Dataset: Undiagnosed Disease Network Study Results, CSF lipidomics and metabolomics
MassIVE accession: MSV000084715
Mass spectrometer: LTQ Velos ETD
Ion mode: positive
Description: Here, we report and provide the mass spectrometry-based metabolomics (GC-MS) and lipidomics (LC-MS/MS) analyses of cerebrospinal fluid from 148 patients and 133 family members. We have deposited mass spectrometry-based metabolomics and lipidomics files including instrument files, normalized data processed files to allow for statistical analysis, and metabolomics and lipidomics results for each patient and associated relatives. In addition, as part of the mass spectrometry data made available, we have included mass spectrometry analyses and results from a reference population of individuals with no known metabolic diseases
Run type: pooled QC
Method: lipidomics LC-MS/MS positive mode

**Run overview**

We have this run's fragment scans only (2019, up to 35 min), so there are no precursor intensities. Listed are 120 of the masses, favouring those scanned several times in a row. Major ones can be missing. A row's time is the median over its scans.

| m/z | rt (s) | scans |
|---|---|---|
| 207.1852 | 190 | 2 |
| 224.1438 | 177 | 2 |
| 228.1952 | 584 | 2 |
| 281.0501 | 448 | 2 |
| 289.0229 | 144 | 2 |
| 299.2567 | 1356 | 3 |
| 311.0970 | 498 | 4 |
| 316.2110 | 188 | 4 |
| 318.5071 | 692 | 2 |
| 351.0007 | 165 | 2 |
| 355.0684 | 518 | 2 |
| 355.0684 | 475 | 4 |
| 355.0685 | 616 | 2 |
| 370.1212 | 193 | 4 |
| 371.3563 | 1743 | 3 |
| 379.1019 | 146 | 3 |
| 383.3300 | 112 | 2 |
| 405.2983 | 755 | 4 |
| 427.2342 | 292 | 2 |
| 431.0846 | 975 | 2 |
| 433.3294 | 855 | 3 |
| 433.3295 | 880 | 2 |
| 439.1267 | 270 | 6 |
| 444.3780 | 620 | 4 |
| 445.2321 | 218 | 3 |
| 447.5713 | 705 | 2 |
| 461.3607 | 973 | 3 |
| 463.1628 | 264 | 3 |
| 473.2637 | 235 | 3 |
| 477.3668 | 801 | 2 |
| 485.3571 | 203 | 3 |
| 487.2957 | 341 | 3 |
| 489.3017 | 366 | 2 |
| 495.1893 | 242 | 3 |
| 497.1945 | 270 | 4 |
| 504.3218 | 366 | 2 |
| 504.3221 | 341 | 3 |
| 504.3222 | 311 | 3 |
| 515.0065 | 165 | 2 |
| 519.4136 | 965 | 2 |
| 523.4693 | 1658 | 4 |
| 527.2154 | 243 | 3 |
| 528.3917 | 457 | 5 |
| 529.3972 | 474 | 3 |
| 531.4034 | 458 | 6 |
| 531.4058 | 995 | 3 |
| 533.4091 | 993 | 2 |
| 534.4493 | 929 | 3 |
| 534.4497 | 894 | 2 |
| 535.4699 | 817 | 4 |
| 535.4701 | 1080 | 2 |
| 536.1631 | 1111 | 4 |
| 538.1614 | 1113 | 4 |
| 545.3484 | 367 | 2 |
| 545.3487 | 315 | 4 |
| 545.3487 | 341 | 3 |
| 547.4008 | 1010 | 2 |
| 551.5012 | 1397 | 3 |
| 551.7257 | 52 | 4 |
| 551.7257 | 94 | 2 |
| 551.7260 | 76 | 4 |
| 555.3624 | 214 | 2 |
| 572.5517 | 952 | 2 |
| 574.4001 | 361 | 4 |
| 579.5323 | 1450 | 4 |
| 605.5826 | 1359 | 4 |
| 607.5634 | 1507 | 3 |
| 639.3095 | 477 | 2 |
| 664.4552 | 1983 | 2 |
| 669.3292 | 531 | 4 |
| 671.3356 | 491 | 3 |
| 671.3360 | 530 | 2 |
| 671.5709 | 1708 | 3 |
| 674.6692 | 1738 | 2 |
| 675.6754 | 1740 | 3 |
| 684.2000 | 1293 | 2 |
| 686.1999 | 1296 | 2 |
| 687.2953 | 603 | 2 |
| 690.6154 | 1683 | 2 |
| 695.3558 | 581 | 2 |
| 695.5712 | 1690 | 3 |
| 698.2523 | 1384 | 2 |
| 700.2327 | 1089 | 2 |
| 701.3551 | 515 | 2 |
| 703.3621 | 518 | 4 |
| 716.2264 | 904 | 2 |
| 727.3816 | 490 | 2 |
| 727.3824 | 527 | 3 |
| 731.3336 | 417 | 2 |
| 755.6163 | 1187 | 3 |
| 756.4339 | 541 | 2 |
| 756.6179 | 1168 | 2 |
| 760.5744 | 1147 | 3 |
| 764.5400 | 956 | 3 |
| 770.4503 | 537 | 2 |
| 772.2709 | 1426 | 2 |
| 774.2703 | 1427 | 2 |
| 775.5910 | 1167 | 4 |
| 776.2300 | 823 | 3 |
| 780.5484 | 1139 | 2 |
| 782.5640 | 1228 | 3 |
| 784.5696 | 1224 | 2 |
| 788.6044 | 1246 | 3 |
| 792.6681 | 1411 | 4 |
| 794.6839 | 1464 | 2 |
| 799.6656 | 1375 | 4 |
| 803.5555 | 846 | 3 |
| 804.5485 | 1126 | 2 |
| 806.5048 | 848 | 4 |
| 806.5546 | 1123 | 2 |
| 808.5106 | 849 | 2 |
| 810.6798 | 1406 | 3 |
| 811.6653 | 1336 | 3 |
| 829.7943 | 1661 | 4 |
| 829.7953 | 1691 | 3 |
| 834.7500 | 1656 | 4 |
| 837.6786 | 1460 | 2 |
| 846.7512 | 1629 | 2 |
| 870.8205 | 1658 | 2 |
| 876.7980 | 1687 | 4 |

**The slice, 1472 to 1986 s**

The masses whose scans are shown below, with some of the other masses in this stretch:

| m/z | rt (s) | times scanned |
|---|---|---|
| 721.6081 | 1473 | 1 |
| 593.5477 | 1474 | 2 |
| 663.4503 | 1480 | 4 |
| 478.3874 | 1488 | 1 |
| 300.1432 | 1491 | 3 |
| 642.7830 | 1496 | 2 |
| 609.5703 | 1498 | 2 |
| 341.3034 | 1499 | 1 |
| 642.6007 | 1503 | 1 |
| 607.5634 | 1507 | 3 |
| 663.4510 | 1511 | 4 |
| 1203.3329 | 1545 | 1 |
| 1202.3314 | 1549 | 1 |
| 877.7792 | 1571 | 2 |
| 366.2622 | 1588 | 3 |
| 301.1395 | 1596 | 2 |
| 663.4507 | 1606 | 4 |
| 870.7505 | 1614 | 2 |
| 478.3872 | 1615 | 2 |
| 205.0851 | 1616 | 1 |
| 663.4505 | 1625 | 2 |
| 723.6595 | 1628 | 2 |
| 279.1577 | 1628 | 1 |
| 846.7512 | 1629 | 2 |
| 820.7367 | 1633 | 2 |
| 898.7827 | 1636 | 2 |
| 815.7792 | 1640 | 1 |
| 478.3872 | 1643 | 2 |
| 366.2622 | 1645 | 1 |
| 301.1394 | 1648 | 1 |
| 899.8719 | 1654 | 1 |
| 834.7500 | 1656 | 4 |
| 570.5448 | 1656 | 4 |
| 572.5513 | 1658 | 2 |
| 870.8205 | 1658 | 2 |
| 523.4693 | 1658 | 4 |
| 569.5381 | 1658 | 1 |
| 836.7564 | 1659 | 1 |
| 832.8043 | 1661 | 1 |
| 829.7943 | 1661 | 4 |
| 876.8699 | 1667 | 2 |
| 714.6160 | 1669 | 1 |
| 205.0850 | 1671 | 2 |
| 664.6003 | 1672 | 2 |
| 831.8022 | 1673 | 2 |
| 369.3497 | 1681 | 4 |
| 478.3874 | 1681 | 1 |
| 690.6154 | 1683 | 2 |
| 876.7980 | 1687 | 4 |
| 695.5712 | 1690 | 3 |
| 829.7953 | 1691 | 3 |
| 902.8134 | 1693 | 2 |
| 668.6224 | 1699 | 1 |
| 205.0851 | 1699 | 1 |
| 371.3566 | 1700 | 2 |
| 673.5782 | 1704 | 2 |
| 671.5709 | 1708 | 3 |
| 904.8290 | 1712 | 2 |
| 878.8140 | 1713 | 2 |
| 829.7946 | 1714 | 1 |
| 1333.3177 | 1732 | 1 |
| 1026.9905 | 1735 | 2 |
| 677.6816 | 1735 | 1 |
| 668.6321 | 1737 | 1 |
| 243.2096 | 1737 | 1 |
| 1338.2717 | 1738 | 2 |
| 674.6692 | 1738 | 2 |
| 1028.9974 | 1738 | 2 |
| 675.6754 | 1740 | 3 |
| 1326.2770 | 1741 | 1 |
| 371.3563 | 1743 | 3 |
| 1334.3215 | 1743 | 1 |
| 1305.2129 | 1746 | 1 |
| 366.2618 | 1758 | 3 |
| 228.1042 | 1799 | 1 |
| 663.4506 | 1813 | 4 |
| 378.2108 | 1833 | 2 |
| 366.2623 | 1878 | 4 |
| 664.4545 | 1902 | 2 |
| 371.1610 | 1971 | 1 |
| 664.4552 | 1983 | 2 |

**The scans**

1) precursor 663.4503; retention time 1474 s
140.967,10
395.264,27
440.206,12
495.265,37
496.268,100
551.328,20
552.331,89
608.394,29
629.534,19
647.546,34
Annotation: [M+H]+ of C42H63O4P; best candidate, uncertain: Tris(2,4-di-tert-butylphenyl)phosphate, CC(C)(C)c1ccc(OP(=O)(Oc2ccc(C(C)(C)C)cc2C(C)(C)C)Oc2ccc(C(C)(C)C)cc2C(C)(C)C)c(C(C)(C)C)c1. Some main peaks are unassigned, so the spectrum may be mixed.

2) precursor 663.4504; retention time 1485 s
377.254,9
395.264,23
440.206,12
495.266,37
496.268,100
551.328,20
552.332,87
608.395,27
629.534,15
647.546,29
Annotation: [M+H]+ of C42H63O4P; best candidate, uncertain: Tris(2,4-di-tert-butylphenyl)phosphate, CC(C)(C)c1ccc(OP(=O)(Oc2ccc(C(C)(C)C)cc2C(C)(C)C)Oc2ccc(C(C)(C)C)cc2C(C)(C)C)c(C(C)(C)C)c1. Some main peaks are unassigned, so the spectrum may be mixed.

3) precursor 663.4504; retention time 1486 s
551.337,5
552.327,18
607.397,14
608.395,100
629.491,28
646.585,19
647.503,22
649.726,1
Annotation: The ion is C42H64O4P+. This scan alone may not settle the call. Some main peaks are unassigned, so the spectrum may be mixed.

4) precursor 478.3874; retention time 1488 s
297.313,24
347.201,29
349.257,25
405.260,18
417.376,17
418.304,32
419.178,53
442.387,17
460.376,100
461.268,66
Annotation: The ion is C29H52NO4+. Some main peaks are unassigned, so the spectrum may be mixed.

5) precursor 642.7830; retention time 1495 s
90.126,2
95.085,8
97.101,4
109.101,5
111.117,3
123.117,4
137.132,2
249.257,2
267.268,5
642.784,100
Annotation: Low-mass fragments fit 137.132 C10H17+, 123.117 C9H15+, 111.117 C8H15+, 109.101 C8H13+, 97.101 C7H13+, 95.085 C7H11+. No confident formula. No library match.

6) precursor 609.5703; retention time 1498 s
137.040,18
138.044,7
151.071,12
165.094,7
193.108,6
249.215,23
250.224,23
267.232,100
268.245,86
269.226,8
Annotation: The ion is C39H75O4+. What was isolated is the M+2 isotope of that ion.

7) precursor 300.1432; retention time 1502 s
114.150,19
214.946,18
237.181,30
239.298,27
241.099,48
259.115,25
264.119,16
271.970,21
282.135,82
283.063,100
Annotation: Best ion formula, uncertain: C14H22NO6+. The call may need more than this one scan. Some main peaks are unassigned, so the spectrum may be mixed.

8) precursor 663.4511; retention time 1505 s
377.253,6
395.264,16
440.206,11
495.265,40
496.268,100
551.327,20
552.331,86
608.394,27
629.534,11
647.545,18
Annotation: [M+H]+ of C42H63O4P; best candidate, uncertain: Tris(2,4-di-tert-butylphenyl)phosphate, CC(C)(C)c1ccc(OP(=O)(Oc2ccc(C(C)(C)C)cc2C(C)(C)C)Oc2ccc(C(C)(C)C)cc2C(C)(C)C)c(C(C)(C)C)c1.

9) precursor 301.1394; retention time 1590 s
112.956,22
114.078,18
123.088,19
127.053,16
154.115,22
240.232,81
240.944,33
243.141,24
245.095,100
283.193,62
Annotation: Best ion formula, uncertain: C16H22NaO4+. Another ion of the same compound would help confirm this.

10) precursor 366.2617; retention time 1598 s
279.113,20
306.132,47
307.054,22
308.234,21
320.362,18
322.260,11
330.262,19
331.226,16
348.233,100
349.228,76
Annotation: Losses from the precursor: H2O + NH3 to 331.226. No confident formula. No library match.

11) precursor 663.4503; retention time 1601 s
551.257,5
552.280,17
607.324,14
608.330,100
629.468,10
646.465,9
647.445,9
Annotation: The ion is C42H64O4P+. This scan alone may not settle the call. Some main peaks are unassigned, so the spectrum may be mixed.

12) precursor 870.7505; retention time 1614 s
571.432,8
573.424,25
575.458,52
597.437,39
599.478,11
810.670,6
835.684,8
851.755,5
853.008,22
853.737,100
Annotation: Best ion formula, uncertain: C55H100NO6+.

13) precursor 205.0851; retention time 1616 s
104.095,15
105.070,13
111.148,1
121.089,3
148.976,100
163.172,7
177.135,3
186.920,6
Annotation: Best ion formula, uncertain: C12H13O3+. This scan alone may not settle the call. Some main peaks are unassigned, so the spectrum may be mixed.

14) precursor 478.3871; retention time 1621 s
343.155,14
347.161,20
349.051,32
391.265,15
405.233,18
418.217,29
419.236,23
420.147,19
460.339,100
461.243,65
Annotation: Best ion formula, uncertain: C29H52NO4+. Some main peaks are unassigned, so the spectrum may be mixed.

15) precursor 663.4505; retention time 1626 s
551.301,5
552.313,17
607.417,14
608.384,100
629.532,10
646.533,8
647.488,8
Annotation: The ion is C42H64O4P+. This scan alone may not settle the call. Some main peaks are unassigned, so the spectrum may be mixed.

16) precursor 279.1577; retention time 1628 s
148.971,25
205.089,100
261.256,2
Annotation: The ion is C16H23O4+. This scan alone may not settle the call. Some main peaks are unassigned, so the spectrum may be mixed.

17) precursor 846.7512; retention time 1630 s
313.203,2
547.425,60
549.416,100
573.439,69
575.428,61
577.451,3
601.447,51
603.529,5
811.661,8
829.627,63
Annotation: The ion is C53H100NO6+. This scan alone may not settle the call. Some main peaks are unassigned, so the spectrum may be mixed.

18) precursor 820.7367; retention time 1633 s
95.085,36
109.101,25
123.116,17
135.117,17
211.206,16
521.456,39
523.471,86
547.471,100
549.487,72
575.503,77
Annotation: Level 3: TG 48:2 | C51H94O6 | [M+NH4]+. Sum composition; the individual chains are not resolved.
Peak formulas, by exact mass:
  95.085 C7H11+
  109.101 C8H13+
  123.116 C9H15+
  135.117 C10H15+
  211.206 C14H27O+
  521.456 C33H61O4+
  523.471 C33H63O4+
  547.471 C35H63O4+
  549.487 C35H65O4+
  575.503 C37H67O4+

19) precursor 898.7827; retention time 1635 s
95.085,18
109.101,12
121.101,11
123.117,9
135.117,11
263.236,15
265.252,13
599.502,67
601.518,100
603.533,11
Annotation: [M+NH4]+ of TG 54:5, C57H100O6 (rule-based lipid annotation).
Peak formulas, by exact mass:
  95.085 C7H11+
  109.101 C8H13+
  121.101 C9H13+
  123.117 C9H15+
  135.117 C10H15+
  263.236 C18H31O+
  265.252 C18H33O+
  599.502 C39H67O4+
  601.518 C39H69O4+
  603.533 C39H71O4+

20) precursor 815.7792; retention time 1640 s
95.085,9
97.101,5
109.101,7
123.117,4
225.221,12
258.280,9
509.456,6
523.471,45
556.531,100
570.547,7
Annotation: Low-mass fragments fit 109.101 C8H13+, 95.085 C7H11+. No confident formula. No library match.

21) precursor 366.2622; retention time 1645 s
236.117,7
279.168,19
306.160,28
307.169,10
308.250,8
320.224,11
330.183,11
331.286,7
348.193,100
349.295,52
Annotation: Best ion formula, uncertain: C21H36NO4+. This scan alone may not settle the call. Some main peaks are unassigned, so the spectrum may be mixed.

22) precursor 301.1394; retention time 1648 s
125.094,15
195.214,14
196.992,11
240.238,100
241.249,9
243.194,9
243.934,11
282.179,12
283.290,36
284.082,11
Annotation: Best ion formula, uncertain: C16H22NaO4+. This scan alone may not settle the call.

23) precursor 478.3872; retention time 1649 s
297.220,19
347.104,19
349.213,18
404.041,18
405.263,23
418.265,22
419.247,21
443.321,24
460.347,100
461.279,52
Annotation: Best ion formula, uncertain: C29H52NO4+. Some main peaks are unassigned, so the spectrum may be mixed.

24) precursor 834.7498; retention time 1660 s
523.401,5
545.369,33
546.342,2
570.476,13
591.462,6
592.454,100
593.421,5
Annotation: Best ion formula, uncertain: C52H100NO6+. This scan alone may not settle the call. Some main peaks are unassigned, so the spectrum may be mixed.

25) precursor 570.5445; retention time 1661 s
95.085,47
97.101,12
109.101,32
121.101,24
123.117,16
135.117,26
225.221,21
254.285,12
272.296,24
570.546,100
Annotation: Ranked ion formulas (unconfirmed): C35H72NO4+, score 0.53. If C35H72NO4+: fragment formulas: 225.221 C15H29O+, 135.117 C10H15+, 123.117 C9H15+, 121.101 C9H13+, 109.101 C8H13+, 97.101 C7H13+, 95.085 C7H11+. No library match.

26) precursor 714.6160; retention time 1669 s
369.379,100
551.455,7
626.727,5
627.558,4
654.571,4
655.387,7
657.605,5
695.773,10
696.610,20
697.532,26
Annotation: Best ion formula, uncertain: C49H80NO2+. This scan alone may not settle the call. Some main peaks are unassigned, so the spectrum may be mixed.

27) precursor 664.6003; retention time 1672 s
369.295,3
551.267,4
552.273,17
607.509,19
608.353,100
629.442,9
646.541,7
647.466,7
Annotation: Best ion formula, uncertain: C45H78NO2+. This scan alone may not settle the call. Some main peaks are unassigned, so the spectrum may be mixed.

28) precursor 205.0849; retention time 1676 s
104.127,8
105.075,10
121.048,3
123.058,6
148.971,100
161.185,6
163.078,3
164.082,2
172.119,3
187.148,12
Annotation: Best ion formula, uncertain: C12H13O3+. This scan alone may not settle the call. Some main peaks are unassigned, so the spectrum may be mixed.

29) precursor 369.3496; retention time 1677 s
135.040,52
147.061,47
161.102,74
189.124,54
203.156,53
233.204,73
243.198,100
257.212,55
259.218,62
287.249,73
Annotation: The ion is C27H45+. This scan alone may not settle the call. Some main peaks are unassigned, so the spectrum may be mixed.

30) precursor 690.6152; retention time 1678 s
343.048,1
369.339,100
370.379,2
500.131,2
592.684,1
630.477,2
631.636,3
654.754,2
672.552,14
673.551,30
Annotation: Best ion formula, uncertain: C47H80NO2+. This scan alone may not settle the call. Estimated probability 0.72.
Peak formulas, by exact mass:
  369.339 C26H43N+•

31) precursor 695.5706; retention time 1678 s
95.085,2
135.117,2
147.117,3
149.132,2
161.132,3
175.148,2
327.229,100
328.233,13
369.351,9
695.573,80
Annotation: Probably CE 20:4, C47H76O2, as [M+Na]+. Estimated probability 0.80.
Peak formulas, by exact mass:
  327.229 C20H32NaO2+
  369.351 C27H45+
  695.573 C47H76NaO2+ precursor

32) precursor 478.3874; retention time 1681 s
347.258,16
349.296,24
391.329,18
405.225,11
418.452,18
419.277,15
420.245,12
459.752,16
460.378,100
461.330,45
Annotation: The ion is C29H52NO4+.

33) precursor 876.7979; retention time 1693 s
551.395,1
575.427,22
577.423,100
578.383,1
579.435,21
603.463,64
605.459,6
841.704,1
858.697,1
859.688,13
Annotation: The ion is C55H106NO6+. This scan alone may not settle the call. Some main peaks are unassigned, so the spectrum may be mixed.

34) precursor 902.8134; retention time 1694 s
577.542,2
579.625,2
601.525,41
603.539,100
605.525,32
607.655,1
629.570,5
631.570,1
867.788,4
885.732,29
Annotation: The ion is C57H108NO6+. This scan alone may not settle the call.

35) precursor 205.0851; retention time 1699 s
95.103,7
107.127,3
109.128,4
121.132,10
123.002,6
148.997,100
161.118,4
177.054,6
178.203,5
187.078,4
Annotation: The ion is C12H13O3+. This scan alone may not settle the call. Some main peaks are unassigned, so the spectrum may be mixed.

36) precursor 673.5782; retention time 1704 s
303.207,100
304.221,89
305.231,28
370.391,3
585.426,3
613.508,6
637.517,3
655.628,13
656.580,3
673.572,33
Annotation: The ion is C45H76NaO2+. What was isolated is the M+2 isotope of that ion.

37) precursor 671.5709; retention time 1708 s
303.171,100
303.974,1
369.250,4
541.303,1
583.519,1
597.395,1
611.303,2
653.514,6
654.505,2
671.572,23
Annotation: Tentatively the lipid CE 18:2 (C45H76O2, [M+Na]+). This scan alone may not settle the call. Estimated probability 0.54.
Peak formulas, by exact mass:
  303.171 C20H24NaO+
  671.572 C45H76NaO2+ precursor

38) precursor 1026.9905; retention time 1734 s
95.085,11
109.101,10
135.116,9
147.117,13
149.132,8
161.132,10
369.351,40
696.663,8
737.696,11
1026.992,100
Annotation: Low-mass fragments fit 161.132 C12H17+, 149.132 C11H17+, 147.117 C11H15+, 135.116 C10H15+, 109.101 C8H13+, 95.085 C7H11+. No confident formula. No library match.

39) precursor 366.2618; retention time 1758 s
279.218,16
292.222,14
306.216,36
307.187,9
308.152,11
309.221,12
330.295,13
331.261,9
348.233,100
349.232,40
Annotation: Best ion formula, uncertain: C21H36NO4+. This scan alone may not settle the call.

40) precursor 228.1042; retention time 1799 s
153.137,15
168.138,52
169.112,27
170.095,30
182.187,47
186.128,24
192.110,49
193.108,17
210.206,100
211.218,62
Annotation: Low-mass fragments fit 168.138 C10H18NO+. No confident formula. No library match.

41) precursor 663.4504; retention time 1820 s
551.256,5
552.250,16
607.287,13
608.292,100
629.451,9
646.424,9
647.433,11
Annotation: The ion is C42H64O4P+. This scan alone may not settle the call. Some main peaks are unassigned, so the spectrum may be mixed.

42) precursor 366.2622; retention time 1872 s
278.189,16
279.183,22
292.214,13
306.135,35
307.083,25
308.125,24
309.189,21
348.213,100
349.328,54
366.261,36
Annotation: Best ion formula, uncertain: C21H36NO4+. This scan alone may not settle the call. Some main peaks are unassigned, so the spectrum may be mixed.

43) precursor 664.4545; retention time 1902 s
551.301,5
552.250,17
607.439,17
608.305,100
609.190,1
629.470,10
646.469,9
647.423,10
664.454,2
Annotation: Best ion formula, uncertain: C42H64O4P+. What was isolated is the M+1 isotope of that ion.

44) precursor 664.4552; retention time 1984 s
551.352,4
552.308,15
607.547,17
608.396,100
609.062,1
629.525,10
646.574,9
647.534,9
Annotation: [M+H]+ of C42H63O4P; best candidate, uncertain: Tris(2,4-di-tert-butylphenyl)phosphate, CC(C)(C)c1ccc(OP(=O)(Oc2ccc(C(C)(C)C)cc2C(C)(C)C)Oc2ccc(C(C)(C)C)cc2C(C)(C)C)c(C(C)(C)C)c1. What was isolated is the M+1 isotope of that ion. Estimated probability 0.52.

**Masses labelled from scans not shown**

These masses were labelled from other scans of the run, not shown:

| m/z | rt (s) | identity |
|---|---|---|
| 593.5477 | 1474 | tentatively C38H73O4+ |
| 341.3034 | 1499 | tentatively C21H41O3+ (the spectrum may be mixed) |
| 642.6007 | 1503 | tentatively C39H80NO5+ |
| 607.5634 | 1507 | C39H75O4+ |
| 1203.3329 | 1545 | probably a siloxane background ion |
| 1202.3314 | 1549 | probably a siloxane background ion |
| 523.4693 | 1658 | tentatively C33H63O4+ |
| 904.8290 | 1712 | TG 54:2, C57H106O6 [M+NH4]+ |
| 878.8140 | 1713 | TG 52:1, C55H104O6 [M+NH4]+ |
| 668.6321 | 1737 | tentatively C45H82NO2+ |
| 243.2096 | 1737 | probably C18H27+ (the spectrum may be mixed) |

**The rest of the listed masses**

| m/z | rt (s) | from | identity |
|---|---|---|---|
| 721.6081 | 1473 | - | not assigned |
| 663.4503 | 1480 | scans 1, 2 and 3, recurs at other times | tentatively Tris(2,4-di-tert-butylphenyl)phosphate, C42H63O4P [M+H]+ (the spectrum may be mixed), usually a lab contaminant (perhaps background, or a peak's tail) |
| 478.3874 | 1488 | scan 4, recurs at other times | probably C29H52NO4+ (the spectrum may be mixed) (perhaps background, or a peak's tail) |
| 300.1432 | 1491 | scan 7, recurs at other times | tentatively C14H22NO6+ (the spectrum may be mixed) (perhaps background, or a peak's tail) |
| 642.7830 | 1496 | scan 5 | not assigned |
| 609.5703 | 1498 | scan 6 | perhaps an isotope peak of C39H75O4+ |
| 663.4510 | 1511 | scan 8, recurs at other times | tentatively Tris(2,4-di-tert-butylphenyl)phosphate, C42H63O4P [M+H]+, usually a lab contaminant (perhaps background, or a peak's tail) |
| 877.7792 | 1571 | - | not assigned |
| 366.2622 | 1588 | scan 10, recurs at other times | not assigned (perhaps background, or a peak's tail) |
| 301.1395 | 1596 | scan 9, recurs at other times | tentatively C16H22NaO4+ (perhaps background, or a peak's tail) |
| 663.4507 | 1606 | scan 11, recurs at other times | probably C42H64O4P+ (the spectrum may be mixed) (perhaps background, or a peak's tail) |
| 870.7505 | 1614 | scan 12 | tentatively C55H100NO6+ |
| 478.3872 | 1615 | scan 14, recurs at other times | tentatively C29H52NO4+ (the spectrum may be mixed) (perhaps background, or a peak's tail) |
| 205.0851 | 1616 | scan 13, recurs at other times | tentatively C12H13O3+ (the spectrum may be mixed) (perhaps background, or a peak's tail) |
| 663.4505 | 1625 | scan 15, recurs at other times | probably C42H64O4P+ (the spectrum may be mixed) (perhaps background, or a peak's tail) |
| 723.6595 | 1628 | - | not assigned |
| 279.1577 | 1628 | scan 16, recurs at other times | probably C16H23O4+ (the spectrum may be mixed) (perhaps background, or a peak's tail) |
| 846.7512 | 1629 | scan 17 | probably C53H100NO6+ (the spectrum may be mixed) |
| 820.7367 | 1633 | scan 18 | TG 48:2, C51H94O6 [M+NH4]+ |
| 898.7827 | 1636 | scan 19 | TG 54:5, C57H100O6 [M+NH4]+ |
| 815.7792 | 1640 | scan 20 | not assigned |
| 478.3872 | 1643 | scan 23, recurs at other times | tentatively C29H52NO4+ (the spectrum may be mixed) (perhaps background, or a peak's tail) |
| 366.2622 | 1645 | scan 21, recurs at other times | tentatively C21H36NO4+ (the spectrum may be mixed) (perhaps background, or a peak's tail) |
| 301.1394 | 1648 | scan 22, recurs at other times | tentatively C16H22NaO4+ (perhaps background, or a peak's tail) |
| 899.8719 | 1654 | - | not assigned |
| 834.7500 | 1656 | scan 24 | tentatively C52H100NO6+ (the spectrum may be mixed) |
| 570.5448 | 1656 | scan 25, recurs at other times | not assigned (perhaps background, or a peak's tail) |
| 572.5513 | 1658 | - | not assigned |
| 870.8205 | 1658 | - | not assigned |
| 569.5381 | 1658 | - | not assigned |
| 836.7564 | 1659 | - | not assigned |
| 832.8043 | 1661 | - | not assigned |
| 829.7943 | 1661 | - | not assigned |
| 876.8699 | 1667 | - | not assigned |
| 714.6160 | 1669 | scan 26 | tentatively C49H80NO2+ (the spectrum may be mixed) |
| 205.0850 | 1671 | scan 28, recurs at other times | tentatively C12H13O3+ (the spectrum may be mixed) (perhaps background, or a peak's tail) |
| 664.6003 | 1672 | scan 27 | tentatively C45H78NO2+ (the spectrum may be mixed) |
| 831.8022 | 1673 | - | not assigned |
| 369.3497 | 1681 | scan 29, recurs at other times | probably C27H45+ (the spectrum may be mixed) (perhaps background, or a peak's tail) |
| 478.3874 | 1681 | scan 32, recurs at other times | probably C29H52NO4+ (perhaps background, or a peak's tail) |
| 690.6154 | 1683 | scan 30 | tentatively C47H80NO2+ |
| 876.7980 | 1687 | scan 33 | probably C55H106NO6+ (the spectrum may be mixed) |
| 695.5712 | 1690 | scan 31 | likely CE 20:4, C47H76O2 [M+Na]+ |
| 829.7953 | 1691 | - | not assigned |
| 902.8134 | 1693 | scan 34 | probably C57H108NO6+ |
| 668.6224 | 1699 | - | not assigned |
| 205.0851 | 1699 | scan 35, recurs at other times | probably C12H13O3+ (the spectrum may be mixed) (perhaps background, or a peak's tail) |
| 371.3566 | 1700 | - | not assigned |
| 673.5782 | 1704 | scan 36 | perhaps an isotope peak of C45H76NaO2+ |
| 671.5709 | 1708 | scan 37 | tentatively CE 18:2, C45H76O2 [M+Na]+ |
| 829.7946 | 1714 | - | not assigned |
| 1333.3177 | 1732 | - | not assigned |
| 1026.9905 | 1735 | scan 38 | not assigned |
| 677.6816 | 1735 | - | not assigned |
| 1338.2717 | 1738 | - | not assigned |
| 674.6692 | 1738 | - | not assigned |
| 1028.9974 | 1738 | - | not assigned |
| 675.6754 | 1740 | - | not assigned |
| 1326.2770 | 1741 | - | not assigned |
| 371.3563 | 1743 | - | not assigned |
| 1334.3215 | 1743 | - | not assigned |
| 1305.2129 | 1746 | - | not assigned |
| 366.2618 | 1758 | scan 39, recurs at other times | tentatively C21H36NO4+ (perhaps background, or a peak's tail) |
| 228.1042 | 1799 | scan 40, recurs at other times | not assigned (perhaps background, or a peak's tail) |
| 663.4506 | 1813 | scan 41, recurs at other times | probably C42H64O4P+ (the spectrum may be mixed) (perhaps background, or a peak's tail) |
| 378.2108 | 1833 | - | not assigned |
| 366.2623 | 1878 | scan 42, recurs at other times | tentatively C21H36NO4+ (the spectrum may be mixed) (perhaps background, or a peak's tail) |
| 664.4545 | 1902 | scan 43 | perhaps an isotope peak of C42H64O4P+ |
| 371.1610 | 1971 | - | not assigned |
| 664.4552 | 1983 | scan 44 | perhaps an isotope peak of C42H64O4P+ |